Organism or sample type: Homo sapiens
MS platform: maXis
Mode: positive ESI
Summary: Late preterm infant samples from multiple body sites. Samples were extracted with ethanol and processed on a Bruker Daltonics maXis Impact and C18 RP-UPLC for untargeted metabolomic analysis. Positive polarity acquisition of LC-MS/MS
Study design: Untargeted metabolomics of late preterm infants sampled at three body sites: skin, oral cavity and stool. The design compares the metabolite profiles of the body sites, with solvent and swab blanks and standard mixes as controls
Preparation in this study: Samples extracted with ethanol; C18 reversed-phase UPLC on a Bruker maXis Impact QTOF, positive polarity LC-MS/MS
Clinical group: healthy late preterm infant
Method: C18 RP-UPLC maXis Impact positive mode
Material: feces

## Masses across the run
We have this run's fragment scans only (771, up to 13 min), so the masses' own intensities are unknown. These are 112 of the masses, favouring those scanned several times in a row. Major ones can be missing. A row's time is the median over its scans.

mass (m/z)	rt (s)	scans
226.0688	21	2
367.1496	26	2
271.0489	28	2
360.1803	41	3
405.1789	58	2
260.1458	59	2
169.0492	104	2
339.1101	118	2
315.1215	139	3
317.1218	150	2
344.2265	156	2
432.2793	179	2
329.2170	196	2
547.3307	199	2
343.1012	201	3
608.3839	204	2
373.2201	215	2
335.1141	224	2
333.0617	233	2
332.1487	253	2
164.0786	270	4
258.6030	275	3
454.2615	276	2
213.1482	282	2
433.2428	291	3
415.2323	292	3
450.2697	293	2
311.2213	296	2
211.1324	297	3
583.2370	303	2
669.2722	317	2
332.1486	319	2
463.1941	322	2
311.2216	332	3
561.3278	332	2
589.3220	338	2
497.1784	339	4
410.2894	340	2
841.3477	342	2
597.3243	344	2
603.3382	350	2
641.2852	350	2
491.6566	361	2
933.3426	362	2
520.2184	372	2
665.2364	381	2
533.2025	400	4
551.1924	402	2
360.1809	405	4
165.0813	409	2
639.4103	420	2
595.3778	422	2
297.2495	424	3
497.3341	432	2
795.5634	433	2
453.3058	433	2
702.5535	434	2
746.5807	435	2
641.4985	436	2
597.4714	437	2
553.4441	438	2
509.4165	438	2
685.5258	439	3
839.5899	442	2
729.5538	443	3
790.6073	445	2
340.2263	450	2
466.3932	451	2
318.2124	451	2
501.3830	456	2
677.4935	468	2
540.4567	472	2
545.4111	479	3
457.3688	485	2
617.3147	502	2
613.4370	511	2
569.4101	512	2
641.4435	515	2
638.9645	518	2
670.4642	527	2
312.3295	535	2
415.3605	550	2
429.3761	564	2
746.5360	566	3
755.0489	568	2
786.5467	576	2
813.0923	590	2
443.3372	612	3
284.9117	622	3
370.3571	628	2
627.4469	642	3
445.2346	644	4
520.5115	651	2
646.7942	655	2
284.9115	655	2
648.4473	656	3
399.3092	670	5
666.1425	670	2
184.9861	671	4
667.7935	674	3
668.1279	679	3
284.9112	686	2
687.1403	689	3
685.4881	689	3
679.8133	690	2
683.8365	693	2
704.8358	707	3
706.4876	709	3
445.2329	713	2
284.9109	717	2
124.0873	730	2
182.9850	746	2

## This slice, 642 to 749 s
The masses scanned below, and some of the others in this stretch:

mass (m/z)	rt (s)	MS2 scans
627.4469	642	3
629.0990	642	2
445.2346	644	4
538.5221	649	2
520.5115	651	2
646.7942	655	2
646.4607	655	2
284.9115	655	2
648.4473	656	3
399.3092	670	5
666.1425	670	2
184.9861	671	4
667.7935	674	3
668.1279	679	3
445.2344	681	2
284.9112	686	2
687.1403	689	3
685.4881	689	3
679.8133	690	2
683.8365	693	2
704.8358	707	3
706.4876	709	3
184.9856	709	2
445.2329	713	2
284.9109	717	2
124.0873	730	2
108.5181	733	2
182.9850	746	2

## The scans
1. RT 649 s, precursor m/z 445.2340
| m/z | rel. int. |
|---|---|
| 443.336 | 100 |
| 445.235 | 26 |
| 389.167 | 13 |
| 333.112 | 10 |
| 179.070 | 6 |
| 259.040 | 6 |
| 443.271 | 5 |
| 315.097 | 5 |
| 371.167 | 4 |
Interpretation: The ion is C20H39NaO7P+. Another ion of the same compound would help confirm this. Some main peaks are unassigned, so the spectrum may be mixed.

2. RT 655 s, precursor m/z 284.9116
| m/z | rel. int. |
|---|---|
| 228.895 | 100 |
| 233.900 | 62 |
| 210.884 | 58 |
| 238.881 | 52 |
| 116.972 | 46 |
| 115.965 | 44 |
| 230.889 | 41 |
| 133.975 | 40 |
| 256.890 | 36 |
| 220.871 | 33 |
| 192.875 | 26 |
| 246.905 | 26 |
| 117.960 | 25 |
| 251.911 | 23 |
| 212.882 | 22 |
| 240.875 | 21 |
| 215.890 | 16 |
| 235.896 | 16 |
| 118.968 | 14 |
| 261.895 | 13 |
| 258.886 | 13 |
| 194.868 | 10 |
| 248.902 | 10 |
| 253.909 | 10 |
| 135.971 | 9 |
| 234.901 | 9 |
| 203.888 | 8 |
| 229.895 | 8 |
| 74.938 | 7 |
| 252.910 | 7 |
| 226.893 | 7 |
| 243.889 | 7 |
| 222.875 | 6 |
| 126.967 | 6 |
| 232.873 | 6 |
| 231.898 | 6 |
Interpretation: Reads as inorganic or metal-containing ion. Estimated probability 0.80.

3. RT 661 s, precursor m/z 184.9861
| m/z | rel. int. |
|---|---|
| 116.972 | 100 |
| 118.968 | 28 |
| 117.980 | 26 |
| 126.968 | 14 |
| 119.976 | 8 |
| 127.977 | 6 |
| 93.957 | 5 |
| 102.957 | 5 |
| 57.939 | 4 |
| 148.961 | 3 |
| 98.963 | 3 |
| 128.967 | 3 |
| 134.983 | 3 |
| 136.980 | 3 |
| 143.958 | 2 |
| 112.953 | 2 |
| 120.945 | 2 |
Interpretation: Reads as inorganic or metal-containing ion. Estimated probability 0.80.

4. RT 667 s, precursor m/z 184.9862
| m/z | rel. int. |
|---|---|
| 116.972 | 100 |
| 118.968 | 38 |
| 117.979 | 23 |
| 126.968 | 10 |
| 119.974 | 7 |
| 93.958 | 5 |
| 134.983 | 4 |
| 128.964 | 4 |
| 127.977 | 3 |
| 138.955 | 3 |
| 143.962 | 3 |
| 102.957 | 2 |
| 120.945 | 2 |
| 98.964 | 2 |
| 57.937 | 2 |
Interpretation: Reads as inorganic or metal-containing ion. Estimated probability 0.80.

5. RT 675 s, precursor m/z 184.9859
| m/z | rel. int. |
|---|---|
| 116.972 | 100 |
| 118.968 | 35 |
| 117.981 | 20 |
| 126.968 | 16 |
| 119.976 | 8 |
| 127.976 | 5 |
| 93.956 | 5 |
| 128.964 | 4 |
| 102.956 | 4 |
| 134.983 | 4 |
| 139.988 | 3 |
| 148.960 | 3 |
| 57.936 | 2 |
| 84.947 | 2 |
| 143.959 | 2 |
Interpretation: Reads as inorganic or metal-containing ion. Estimated probability 0.80.

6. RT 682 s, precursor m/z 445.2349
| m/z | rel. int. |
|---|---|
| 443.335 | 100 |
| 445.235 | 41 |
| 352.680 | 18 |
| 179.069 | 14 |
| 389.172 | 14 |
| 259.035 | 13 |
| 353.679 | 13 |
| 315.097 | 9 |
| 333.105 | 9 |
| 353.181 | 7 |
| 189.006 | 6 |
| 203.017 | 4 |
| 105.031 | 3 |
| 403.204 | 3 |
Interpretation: Ion formula probably C20H39NaO7P+. Some main peaks are unassigned, so the spectrum may be mixed.

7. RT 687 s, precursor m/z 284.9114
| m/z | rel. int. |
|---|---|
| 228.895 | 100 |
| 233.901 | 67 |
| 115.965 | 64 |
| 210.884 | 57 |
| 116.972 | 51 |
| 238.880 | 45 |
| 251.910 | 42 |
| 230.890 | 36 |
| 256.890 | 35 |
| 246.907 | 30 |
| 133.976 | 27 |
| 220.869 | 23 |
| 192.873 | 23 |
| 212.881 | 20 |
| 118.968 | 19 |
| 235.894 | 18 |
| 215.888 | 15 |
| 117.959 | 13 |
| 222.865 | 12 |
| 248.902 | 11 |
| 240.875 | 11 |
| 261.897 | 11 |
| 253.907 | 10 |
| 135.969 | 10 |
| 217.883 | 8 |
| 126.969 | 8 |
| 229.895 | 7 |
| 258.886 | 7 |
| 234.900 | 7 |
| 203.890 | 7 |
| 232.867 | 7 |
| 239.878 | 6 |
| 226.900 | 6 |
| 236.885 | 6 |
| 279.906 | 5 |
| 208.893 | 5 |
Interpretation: Reads as inorganic or metal-containing ion. Estimated probability 0.80.

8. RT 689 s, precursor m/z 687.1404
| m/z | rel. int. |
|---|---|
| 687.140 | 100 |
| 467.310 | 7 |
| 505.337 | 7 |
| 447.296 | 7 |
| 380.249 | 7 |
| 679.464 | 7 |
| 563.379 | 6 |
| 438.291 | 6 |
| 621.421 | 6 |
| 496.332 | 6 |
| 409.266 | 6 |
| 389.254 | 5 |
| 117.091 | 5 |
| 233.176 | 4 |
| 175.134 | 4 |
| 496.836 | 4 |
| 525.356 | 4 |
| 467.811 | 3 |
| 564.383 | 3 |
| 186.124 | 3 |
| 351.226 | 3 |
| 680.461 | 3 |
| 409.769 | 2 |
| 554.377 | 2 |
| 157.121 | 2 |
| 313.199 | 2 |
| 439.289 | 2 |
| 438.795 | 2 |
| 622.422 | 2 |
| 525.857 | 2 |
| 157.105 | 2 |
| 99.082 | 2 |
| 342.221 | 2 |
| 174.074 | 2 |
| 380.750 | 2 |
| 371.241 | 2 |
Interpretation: Fragments with one fitting formula: 99.082 C6H11O+.

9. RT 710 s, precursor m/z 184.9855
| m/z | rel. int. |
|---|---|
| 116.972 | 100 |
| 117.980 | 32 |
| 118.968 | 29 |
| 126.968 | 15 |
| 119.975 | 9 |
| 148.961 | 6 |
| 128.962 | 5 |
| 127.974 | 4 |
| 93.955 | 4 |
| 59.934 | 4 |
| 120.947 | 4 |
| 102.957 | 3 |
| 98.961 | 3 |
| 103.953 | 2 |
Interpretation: Reads as inorganic or metal-containing ion. Estimated probability 0.80.

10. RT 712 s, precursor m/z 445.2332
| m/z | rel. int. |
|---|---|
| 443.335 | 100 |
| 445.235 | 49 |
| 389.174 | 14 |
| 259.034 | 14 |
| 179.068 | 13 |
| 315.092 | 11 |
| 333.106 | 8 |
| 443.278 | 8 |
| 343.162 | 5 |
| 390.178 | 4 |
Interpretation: Ion formula probably C20H39NaO7P+.

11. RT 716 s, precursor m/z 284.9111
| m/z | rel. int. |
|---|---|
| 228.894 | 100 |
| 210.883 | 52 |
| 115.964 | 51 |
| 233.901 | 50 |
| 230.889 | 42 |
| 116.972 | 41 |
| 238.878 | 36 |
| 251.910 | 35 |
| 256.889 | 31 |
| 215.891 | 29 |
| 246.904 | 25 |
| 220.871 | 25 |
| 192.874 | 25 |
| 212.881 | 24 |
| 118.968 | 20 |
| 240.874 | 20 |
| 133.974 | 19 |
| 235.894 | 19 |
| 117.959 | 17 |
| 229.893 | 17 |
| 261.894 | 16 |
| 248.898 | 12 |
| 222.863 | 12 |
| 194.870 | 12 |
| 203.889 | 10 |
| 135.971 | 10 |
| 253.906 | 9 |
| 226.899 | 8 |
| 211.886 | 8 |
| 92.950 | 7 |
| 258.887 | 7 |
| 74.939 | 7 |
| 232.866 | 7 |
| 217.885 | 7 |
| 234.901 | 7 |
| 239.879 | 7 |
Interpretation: Reads as inorganic or metal-containing ion. Estimated probability 0.80.

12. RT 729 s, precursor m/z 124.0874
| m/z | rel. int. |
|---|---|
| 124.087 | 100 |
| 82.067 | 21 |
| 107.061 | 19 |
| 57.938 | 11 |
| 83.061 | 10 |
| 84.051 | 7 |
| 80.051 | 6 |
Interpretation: The ion is C6H10N3+.

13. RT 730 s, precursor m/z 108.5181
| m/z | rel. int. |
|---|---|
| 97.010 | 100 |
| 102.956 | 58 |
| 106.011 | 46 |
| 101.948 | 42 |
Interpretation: Reads as inorganic or metal-containing ion. A better scan would help confirm this. Estimated probability 0.78.

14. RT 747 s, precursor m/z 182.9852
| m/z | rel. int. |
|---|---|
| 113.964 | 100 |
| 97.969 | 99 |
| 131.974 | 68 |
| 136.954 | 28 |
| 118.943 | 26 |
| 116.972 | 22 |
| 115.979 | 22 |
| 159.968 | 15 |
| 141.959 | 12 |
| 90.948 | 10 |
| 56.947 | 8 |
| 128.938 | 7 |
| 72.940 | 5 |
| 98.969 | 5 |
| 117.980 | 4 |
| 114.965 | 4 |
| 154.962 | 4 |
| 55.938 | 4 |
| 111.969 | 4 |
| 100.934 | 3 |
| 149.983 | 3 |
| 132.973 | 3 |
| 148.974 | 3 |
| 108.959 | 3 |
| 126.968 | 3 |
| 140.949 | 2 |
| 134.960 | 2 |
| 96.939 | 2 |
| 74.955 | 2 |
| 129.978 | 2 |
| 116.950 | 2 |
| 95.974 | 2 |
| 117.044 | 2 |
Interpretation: Reads as inorganic or metal-containing ion. Estimated probability 0.80.

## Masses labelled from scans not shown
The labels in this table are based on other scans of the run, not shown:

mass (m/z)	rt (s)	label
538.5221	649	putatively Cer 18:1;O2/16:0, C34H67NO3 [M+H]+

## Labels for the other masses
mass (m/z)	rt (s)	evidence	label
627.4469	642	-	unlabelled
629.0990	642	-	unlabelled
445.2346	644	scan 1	probably C20H39NaO7P+ (the spectrum may be mixed)
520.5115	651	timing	probably [M+H-H2O]+ of the molecule that gives 538.5221 (putatively Cer 18:1;O2/16:0)
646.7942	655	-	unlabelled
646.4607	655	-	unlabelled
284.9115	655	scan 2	probably an inorganic or metal-containing ion
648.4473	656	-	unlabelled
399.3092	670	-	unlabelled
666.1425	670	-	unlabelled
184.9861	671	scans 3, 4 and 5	probably an inorganic or metal-containing ion
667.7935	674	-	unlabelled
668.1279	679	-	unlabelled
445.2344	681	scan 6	tentatively C20H39NaO7P+ (the spectrum may be mixed)
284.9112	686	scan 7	probably an inorganic or metal-containing ion
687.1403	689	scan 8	unlabelled
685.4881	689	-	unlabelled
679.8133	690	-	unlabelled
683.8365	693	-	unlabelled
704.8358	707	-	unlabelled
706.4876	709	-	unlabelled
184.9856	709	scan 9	probably an inorganic or metal-containing ion
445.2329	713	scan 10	tentatively C20H39NaO7P+
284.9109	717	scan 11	probably an inorganic or metal-containing ion
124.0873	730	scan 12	probably C6H10N3+
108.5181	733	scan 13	probably an inorganic or metal-containing ion
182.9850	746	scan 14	probably an inorganic or metal-containing ion

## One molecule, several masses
- At 649 s, 2 masses probably come from one molecule, putatively Cer 18:1;O2/16:0 (C34H67NO3): 538.5221 [M+H]+ and 520.5115 [M+H-H2O]+.